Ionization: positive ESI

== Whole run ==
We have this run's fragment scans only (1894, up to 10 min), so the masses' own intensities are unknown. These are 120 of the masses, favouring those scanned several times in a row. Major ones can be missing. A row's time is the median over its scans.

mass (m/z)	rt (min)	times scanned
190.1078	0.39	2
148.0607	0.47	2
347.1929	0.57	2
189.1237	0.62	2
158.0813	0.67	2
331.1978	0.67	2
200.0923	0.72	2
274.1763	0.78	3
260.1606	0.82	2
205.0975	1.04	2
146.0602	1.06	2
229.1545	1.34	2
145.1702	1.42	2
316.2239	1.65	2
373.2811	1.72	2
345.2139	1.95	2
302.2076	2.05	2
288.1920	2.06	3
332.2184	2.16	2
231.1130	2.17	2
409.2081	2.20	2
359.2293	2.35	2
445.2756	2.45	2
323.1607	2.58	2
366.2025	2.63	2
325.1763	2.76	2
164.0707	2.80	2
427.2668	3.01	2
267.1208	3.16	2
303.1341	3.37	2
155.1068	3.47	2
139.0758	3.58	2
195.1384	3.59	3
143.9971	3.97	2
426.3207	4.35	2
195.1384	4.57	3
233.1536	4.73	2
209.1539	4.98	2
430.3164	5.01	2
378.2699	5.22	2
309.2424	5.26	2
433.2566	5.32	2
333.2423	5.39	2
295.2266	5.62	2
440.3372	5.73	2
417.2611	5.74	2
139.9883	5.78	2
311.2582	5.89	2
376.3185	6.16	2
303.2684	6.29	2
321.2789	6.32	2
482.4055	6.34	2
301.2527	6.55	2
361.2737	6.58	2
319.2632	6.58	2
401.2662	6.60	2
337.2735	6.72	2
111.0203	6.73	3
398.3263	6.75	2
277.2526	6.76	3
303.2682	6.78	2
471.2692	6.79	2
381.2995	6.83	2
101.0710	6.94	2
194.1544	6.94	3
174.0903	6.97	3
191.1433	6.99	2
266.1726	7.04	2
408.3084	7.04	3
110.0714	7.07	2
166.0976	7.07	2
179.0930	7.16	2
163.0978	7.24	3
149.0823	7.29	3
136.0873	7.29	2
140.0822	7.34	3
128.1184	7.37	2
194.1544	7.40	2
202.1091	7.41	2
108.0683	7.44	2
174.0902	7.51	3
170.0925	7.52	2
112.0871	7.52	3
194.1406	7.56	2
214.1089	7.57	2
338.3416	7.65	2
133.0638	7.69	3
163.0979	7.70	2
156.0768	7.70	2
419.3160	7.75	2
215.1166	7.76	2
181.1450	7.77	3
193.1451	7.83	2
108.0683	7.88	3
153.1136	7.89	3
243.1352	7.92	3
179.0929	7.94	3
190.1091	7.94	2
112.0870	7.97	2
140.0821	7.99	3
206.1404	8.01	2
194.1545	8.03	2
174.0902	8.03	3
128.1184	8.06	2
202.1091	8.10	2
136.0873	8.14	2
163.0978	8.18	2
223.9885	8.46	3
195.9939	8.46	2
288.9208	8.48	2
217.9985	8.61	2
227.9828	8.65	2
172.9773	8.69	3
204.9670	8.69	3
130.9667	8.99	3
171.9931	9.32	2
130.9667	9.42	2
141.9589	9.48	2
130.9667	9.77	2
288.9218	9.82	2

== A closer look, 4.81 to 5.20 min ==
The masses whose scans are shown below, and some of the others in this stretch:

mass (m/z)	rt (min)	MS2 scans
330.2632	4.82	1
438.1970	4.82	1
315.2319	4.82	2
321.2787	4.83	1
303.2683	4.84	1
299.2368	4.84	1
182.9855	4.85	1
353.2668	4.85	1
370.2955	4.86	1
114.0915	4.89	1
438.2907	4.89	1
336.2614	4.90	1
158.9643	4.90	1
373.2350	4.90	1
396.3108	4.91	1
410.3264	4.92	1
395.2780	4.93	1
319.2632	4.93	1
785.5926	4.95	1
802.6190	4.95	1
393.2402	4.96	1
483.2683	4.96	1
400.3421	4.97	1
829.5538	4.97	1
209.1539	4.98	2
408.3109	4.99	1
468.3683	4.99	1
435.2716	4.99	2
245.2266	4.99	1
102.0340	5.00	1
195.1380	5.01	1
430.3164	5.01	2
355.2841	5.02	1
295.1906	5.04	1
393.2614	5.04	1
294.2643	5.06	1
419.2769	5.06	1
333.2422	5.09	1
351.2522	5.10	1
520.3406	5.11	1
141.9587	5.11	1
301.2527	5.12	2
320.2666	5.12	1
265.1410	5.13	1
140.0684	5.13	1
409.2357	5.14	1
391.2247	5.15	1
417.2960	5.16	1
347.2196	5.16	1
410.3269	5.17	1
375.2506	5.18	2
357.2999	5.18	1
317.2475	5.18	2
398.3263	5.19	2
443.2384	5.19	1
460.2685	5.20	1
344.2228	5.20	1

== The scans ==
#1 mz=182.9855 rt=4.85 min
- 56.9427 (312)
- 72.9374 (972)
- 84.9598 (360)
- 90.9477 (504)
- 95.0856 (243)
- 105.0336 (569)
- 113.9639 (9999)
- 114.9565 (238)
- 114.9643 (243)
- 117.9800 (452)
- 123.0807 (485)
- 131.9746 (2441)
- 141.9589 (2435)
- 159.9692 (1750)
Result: Likely inorganic or metal-containing ion. Estimated probability 0.80.

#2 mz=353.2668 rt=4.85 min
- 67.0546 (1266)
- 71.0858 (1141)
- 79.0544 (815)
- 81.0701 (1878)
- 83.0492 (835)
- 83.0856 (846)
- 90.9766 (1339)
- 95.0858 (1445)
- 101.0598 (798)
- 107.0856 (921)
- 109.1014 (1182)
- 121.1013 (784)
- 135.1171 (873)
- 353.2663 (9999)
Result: Low-mass fragments fit 135.1171 C10H15+, 121.1013 C9H13+, 109.1014 C8H13+, 107.0856 C8H11+, 101.0598 C5H9O2+, 95.0858 C7H11+, 83.0856 C6H11+, 83.0492 C5H7O+, 81.0701 C6H9+, 79.0544 C6H7+, 71.0858 C5H11+, 67.0546 C5H7+.

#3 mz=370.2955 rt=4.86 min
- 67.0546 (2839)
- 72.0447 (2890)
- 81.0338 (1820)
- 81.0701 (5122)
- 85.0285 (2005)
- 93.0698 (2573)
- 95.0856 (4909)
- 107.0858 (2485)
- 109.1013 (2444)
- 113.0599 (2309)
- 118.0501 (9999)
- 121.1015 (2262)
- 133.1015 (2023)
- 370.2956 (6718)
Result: Composition C21H40NO4+; not identified further. Estimated probability 0.95.
Peaks: 67.0546 C5H7+; 72.0447 C3H6NO+; 81.0338 C5H5O+; 81.0701 C6H9+; 85.0285 C4H5O2+; 93.0698 C7H9+; 95.0856 C7H11+; 107.0858 C8H11+; 109.1013 C8H13+; 113.0599 C6H9O2+; 118.0501 C4H8NO3+; 121.1015 C9H13+; 133.1015 C10H13+; 370.2956 precursor

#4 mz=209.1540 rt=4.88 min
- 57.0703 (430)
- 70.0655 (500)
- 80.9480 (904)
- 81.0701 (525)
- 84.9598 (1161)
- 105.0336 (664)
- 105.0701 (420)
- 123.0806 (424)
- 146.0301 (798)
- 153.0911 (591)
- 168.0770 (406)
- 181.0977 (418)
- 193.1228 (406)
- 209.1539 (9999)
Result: Neutral losses: C4H8 to 153.0911. Low-mass fragments fit 123.0806 C8H11O+, 105.0701 C8H9+, 81.0701 C6H9+, 57.0703 C4H9+.

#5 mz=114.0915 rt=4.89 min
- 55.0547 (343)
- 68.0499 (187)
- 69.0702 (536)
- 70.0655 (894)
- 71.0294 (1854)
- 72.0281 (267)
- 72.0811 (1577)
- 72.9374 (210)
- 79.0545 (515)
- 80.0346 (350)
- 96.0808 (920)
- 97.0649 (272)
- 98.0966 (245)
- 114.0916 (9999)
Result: Likely formula C6H11NO ([M+H]+, ion C6H12NO+). Estimated probability 0.73.
Peaks: 55.0547 C4H7+ (loss of C2H5NO); 68.0499 C4H6N+ (loss of C2H6O); 69.0702 C5H9+ (loss of CH3NO); 70.0655 C4H8N+ (loss of C2H4O); 72.0811 C4H10N+ (loss of C2H2O); 79.0545 C6H7+ (loss of H2O + NH3); 96.0808 C6H10N+ (loss of H2O); 97.0649 C6H9O+ (loss of NH3); 114.0916 precursor

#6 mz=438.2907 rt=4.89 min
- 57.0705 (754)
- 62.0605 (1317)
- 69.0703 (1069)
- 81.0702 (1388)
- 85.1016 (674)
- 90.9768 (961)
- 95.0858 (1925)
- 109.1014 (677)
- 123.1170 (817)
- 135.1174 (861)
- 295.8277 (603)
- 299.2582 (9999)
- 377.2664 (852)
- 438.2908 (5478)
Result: Low-mass fragments fit 135.1174 C10H15+, 123.1170 C9H15+, 109.1014 C8H13+, 95.0858 C7H11+, 85.1016 C6H13+, 81.0702 C6H9+, 69.0703 C5H9+, 62.0605 C2H8NO+, 57.0705 C4H9+.

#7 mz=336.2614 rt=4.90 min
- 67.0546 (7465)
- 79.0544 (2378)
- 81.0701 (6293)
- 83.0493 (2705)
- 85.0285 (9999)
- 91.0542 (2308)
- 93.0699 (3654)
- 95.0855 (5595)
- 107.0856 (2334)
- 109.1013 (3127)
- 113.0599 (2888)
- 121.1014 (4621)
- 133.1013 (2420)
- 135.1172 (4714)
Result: A weak lead: MG 18:3, C21H36O4, [M+H-H2O]+. What was isolated is the M+1 isotope of that ion. Estimated probability 0.53.

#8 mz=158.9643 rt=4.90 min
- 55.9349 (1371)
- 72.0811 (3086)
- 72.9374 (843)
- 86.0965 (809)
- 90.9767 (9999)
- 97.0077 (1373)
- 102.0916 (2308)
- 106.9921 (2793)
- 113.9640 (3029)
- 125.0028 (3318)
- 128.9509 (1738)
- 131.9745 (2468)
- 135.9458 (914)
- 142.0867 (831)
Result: Unassigned.

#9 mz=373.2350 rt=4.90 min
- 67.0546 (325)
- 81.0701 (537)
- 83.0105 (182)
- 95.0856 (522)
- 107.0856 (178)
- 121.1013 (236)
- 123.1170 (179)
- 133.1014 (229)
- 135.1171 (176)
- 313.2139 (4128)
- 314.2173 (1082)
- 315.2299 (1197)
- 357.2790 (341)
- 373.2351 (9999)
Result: Likely formula C21H34O4 ([M+Na]+, ion C21H34NaO4+). Estimated probability 0.98.
Peaks: 67.0546 C5H7+; 81.0701 C6H9+; 83.0105 C2H4NaO2+; 95.0856 C7H11+; 107.0856 C8H11+; 121.1013 C9H13+; 123.1170 C9H15+; 133.1014 C10H13+; 135.1171 C10H15+; 313.2139 C19H30NaO2+ (loss of C2H4O2); 315.2299 C19H32NaO2+ (loss of C2H2O2); 373.2351 precursor

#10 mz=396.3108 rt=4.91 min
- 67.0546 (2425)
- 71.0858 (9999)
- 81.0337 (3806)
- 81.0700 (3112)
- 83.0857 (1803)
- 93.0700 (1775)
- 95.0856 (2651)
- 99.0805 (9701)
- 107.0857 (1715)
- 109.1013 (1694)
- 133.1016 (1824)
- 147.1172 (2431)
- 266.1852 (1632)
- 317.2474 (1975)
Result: Composition C23H42NO4+; not identified further. Estimated probability 0.95.
Peaks: 67.0546 C5H7+; 71.0858 C5H11+; 81.0337 C5H5O+; 81.0700 C6H9+; 83.0857 C6H11+; 93.0700 C7H9+; 95.0856 C7H11+; 99.0805 C6H11O+; 107.0857 C8H11+; 109.1013 C8H13+; 133.1016 C10H13+; 147.1172 C11H15+; 317.2474 C21H33O2+

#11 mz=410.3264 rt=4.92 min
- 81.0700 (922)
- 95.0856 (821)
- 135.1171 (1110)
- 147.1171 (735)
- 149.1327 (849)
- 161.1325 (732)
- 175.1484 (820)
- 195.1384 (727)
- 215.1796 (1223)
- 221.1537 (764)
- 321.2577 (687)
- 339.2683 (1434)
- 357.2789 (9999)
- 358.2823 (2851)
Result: [M+NH4]+ of Deoxycholic acid (C24H40O4); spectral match. C12(C)C(O)CC3C(CCC4CC(O)CCC43C)C1CCC2C(C)CCC(=O)O Could also be ChenoDeoxyCholic acid (CC(CCC(=O)O)C1CCC2C3C(O)CC4CC(O)CCC4(C)C3CCC12C).
Peaks: 81.0700 C6H9+; 95.0856 C7H11+; 135.1171 C10H15+; 147.1171 C11H15+; 149.1327 C11H17+; 161.1325 C12H17+; 175.1484 C13H19+; 195.1384 C12H19O2+; 215.1796 C16H23+; 221.1537 C14H21O2+; 321.2577 C24H33+; 339.2683 C24H35O+; 357.2789 C24H37O2+ (loss of 2 H2O + NH3)

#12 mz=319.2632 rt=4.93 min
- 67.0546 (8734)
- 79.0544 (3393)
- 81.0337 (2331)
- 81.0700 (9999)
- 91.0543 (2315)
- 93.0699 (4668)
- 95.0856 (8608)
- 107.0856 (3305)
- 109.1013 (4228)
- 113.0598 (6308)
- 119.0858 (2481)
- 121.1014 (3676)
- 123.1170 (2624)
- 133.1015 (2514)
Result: Composition C21H35O2+; not identified further. Estimated probability 1.00.
Peaks: 67.0546 C5H7+; 79.0544 C6H7+; 81.0337 C5H5O+; 81.0700 C6H9+; 91.0543 C7H7+; 93.0699 C7H9+; 95.0856 C7H11+; 107.0856 C8H11+; 109.1013 C8H13+; 113.0598 C6H9O2+; 119.0858 C9H11+; 121.1014 C9H13+; 123.1170 C9H15+; 133.1015 C10H13+

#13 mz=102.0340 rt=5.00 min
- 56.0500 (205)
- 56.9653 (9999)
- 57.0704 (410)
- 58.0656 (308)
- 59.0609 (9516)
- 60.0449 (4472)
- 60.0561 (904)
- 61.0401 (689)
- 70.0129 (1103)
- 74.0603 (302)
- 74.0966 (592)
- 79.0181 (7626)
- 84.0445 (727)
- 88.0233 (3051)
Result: Unassigned.

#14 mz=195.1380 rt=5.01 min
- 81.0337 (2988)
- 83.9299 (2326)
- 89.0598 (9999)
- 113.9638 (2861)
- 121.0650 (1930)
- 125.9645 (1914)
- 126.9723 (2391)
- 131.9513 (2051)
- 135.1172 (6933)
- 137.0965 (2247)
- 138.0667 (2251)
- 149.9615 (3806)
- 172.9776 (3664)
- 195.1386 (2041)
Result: Neutral losses: C2H4O2 to 135.1172. Low-mass fragments fit 138.0667 C6H8N3O+, 137.0965 C9H13O+, 135.1172 C10H15+, 121.0650 C8H9O+, 89.0598 C4H9O2+, 81.0337 C5H5O+.

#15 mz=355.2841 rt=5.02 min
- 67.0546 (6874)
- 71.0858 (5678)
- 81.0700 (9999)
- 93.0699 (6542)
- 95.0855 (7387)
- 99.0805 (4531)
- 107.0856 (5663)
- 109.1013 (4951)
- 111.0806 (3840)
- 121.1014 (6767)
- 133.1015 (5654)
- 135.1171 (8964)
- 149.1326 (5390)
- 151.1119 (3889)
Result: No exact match. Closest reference: PGE1 alcohol, CCCCCC(O)C=CC1C(O)CC(=O)C1CCCCCCCO ([M+H]+ 341.2686), shifted by +14.0157 (+CH2). Ion C21H39O4+, neutral C21H38O4. The formula is firmer than the structure.
Peaks: 67.0546 C5H7+; 81.0700 C6H9+; 93.0699 C7H9+; 95.0855 C7H11+; 99.0805 C6H11O+; 107.0856 C8H11+; 109.1013 C8H13+; 111.0806 C7H11O+; 121.1014 C9H13+; 133.1015 C10H13+; 135.1171 C10H15+; 149.1326 C11H17+; 151.1119 C10H15O+

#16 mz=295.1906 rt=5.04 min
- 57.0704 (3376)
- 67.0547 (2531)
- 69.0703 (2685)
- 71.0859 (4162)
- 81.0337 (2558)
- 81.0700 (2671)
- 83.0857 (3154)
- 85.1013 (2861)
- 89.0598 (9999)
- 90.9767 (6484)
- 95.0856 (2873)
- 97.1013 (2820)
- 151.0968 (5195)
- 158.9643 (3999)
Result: Likely formula C17H26O4 ([M+H]+, ion C17H27O4+). Estimated probability 0.92.
Peaks: 57.0704 C4H9+; 67.0547 C5H7+; 69.0703 C5H9+; 71.0859 C5H11+; 81.0337 C5H5O+; 81.0700 C6H9+; 83.0857 C6H11+; 85.1013 C6H13+; 95.0856 C7H11+; 97.1013 C7H13+; 151.0968 C6H15O4+

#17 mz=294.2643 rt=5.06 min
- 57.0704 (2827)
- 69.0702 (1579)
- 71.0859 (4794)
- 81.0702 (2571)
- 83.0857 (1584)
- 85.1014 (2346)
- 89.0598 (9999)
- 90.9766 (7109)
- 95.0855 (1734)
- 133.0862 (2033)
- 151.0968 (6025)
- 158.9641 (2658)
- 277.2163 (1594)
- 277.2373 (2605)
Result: Likely formula C15H32O4 ([M+NH4]+, ion C15H36NO4+). Estimated probability 0.94.
Peaks: 57.0704 C4H9+; 69.0702 C5H9+; 71.0859 C5H11+; 81.0702 C6H9+; 83.0857 C6H11+; 85.1014 C6H13+; 95.0855 C7H11+; 151.0968 C6H15O4+; 277.2373 C15H33O4+ (loss of NH3)
Structure candidates for C15H32O4 [M+NH4]+, most likely first: 2-[2-(2-nonoxyethoxy)ethoxy]ethanol, CCCCCCCCCOCCOCCOCCO 0.49; 2-[2-[2-(7-methyloctoxy)ethoxy]ethoxy]ethanol, CC(C)CCCCCCOCCOCCOCCO 0.04; 2-[2-[2-(6-methyloctoxy)ethoxy]ethoxy]ethanol, CCC(C)CCCCCOCCOCCOCCO 0.04; other 0.43

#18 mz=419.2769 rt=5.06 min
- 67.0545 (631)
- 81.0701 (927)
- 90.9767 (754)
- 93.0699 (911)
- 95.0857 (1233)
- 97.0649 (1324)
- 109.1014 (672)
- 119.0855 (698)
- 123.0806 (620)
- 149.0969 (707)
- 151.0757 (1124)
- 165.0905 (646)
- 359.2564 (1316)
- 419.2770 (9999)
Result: Best ion formula, uncertain: C23H40NaO5+. Estimated probability 0.61.
Peaks: 67.0545 C5H7+; 81.0701 C6H9+; 93.0699 C7H9+; 95.0857 C7H11+; 97.0649 C6H9O+; 109.1014 C8H13+; 119.0855 C9H11+; 123.0806 C8H11O+; 149.0969 C10H13O+; 151.0757 C9H11O2+; 165.0905 C10H13O2+; 359.2564 C21H36NaO3+ (loss of C2H4O2); 419.2770 precursor

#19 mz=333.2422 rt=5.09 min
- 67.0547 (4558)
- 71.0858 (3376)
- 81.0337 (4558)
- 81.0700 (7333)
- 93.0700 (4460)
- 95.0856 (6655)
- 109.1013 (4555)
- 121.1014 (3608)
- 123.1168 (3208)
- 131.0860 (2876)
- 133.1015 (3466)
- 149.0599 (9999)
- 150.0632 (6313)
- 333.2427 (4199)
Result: Best ion formula, uncertain: C21H33O3+. Estimated probability 0.78.
Peaks: 67.0547 C5H7+; 71.0858 C5H11+; 81.0337 C5H5O+; 81.0700 C6H9+; 93.0700 C7H9+; 95.0856 C7H11+; 109.1013 C8H13+; 121.1014 C9H13+; 123.1168 C9H15+; 131.0860 C10H11+; 133.1015 C10H13+; 149.0599 C9H9O2+; 333.2427 precursor

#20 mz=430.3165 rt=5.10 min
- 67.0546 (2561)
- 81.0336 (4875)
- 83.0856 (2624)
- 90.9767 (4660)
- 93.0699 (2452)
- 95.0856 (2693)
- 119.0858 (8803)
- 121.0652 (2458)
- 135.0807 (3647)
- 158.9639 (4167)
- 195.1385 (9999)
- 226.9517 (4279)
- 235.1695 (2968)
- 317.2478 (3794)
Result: Best ion formula, uncertain: C23H44NO6+. Estimated probability 0.63.
Peaks: 67.0546 C5H7+; 81.0336 C5H5O+; 83.0856 C6H11+; 93.0699 C7H9+; 95.0856 C7H11+; 119.0858 C9H11+; 121.0652 C8H9O+; 135.0807 C9H11O+; 195.1385 C12H19O2+; 235.1695 C15H23O2+; 317.2478 C21H33O2+

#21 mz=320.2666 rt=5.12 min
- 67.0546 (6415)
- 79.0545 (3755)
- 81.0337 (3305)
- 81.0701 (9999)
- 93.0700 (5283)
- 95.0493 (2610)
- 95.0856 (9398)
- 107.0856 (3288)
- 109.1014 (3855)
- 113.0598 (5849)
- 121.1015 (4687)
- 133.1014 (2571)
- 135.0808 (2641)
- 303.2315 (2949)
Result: Best ion formula, uncertain: C21H35O2+. What was isolated is the M+1 isotope of that ion. Estimated probability 0.79.

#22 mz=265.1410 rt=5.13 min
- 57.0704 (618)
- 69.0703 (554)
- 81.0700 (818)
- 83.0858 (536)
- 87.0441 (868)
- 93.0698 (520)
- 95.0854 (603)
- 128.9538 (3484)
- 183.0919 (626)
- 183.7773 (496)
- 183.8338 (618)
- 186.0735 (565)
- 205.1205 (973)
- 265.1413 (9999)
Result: Best ion formula, uncertain: C13H22NaO4+. Another ion of the same compound would help confirm this.

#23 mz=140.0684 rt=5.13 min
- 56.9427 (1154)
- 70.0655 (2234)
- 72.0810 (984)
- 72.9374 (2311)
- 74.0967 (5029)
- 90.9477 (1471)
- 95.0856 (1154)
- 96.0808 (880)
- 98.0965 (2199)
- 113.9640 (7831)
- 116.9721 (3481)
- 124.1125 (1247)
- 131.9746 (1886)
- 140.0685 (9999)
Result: Low-mass fragments fit 72.0810 C4H10N+, 70.0655 C4H8N+.

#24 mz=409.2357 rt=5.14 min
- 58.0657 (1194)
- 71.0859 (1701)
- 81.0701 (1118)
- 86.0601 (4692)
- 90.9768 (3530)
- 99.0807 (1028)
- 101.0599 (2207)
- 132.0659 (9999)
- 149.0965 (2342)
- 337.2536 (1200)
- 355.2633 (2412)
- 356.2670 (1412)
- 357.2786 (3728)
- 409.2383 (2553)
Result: Low-mass fragments fit 149.0965 C10H13O+, 132.0659 C5H10NO3+, 101.0599 C5H9O2+, 99.0807 C6H11O+, 86.0601 C4H8NO+, 81.0701 C6H9+, 71.0859 C5H11+, 58.0657 C3H8N+.

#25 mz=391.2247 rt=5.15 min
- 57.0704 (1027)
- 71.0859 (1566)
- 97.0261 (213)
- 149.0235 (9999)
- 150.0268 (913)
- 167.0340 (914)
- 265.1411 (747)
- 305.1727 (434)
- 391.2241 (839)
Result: Low-mass fragments fit 71.0859 C5H11+, 57.0704 C4H9+. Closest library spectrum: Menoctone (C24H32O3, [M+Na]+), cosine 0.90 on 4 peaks; too weak to name it.

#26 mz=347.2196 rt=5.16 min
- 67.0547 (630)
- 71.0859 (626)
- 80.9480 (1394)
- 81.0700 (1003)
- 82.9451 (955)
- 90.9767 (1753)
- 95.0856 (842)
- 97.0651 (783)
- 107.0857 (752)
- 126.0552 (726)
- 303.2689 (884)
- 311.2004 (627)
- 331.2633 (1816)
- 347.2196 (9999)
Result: Best ion formula, uncertain: C19H32NaO4+. Another ion of the same compound would help confirm this.

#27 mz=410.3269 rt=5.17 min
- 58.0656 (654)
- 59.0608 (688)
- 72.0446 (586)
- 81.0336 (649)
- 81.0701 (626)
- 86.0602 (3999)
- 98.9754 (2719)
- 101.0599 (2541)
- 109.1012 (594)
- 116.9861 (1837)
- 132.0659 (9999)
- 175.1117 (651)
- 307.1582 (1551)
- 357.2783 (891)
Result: Likely formula C24H43NO4 ([M+H]+, ion C24H44NO4+). Estimated probability 0.74. Likely class: Carboxylic acids and derivatives.
Peaks: 58.0656 C3H8N+; 72.0446 C3H6NO+; 81.0336 C5H5O+; 81.0701 C6H9+; 86.0602 C4H8NO+; 101.0599 C5H9O2+; 109.1012 C8H13+; 132.0659 C5H10NO3+; 175.1117 C12H15O+; 357.2783 C24H37O2+ (loss of 2 H2O + NH3)

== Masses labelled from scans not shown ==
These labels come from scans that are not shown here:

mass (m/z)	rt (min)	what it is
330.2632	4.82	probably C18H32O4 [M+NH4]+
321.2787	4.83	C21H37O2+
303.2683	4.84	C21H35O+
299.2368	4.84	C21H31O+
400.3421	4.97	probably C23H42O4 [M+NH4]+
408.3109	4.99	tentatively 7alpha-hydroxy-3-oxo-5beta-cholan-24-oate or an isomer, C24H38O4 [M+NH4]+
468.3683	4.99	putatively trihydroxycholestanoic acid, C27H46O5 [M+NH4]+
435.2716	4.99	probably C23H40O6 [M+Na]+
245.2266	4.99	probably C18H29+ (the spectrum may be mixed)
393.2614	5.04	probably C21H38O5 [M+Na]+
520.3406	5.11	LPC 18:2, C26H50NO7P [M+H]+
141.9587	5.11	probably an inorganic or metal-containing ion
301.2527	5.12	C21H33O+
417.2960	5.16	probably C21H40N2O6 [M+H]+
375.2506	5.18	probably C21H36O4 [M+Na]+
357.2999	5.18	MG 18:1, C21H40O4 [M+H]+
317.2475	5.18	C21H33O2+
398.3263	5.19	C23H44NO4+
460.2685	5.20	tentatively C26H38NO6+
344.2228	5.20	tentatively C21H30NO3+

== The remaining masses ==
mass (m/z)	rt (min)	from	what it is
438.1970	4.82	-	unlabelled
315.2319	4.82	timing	probably [M+H-2H2O]+ of the molecule that gives 373.2350 (C21H34O4)
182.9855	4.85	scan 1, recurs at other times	probably an inorganic or metal-containing ion (perhaps background, or a peak's tail)
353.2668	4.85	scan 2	unlabelled
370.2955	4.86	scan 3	C21H40NO4+
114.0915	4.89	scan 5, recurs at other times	probably C6H11NO [M+H]+ (perhaps background, or a peak's tail)
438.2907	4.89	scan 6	unlabelled
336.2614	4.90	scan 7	perhaps an isotope peak of C21H35O3+
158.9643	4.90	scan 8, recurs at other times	unlabelled (perhaps background, or a peak's tail)
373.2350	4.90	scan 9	probably C21H34O4 [M+Na]+
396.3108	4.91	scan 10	C23H42NO4+
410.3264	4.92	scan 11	putatively Deoxycholic acid or an isomer, C24H40O4 [M+NH4]+
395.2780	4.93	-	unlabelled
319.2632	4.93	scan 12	C21H35O2+
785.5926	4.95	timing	probably [2M+H]+ of the molecule that gives 410.3264 (putatively Deoxycholic acid or an isomer)
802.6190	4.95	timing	probably [2M+NH4]+ of the molecule that gives 410.3264 (putatively Deoxycholic acid or an isomer)
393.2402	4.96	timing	probably [M+K]+ of the molecule that gives 355.2841 (C21H38O4)
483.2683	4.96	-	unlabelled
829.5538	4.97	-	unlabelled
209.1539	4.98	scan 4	unlabelled
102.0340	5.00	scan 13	unlabelled
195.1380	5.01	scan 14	unlabelled
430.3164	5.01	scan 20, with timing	probably [M+NH4]+ of the molecule that gives 435.2716 (C23H40O6)
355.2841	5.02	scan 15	probably C21H38O4 [M+H]+
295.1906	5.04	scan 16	probably C17H26O4 [M+H]+
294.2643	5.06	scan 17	probably C15H32O4 [M+NH4]+
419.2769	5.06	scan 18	tentatively C23H40NaO5+
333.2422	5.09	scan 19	tentatively C21H33O3+
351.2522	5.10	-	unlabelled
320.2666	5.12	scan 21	perhaps an isotope peak of C21H35O2+
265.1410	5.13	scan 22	tentatively C13H22NaO4+
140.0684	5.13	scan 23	unlabelled
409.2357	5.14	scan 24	unlabelled
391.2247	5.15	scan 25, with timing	probably [M+K]+ of the molecule that gives 375.2506 (C21H36O4)
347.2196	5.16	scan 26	tentatively C19H32NaO4+
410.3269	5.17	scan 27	probably C24H43NO4 [M+H]+
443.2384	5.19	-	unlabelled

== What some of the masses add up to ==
- At 4.90 min, 2 masses probably come from one molecule, C21H34O4: 373.2350 [M+Na]+ and 315.2319 [M+H-2H2O]+.
- At 4.92 min, 3 masses probably come from one molecule, putatively Deoxycholic acid or an isomer (C24H40O4): 410.3264 [M+NH4]+, 785.5926 [2M+H]+ and 802.6190 [2M+NH4]+.
- At 4.99 min, 2 masses probably come from one molecule, C23H40O6: 435.2716 [M+Na]+ and 430.3164 [M+NH4]+.
- At 5.02 min, 2 masses probably come from one molecule, C21H38O4: 355.2841 [M+H]+ and 393.2402 [M+K]+.
- At 5.18 min, 2 masses probably come from one molecule, C21H36O4: 375.2506 [M+Na]+ and 391.2247 [M+K]+.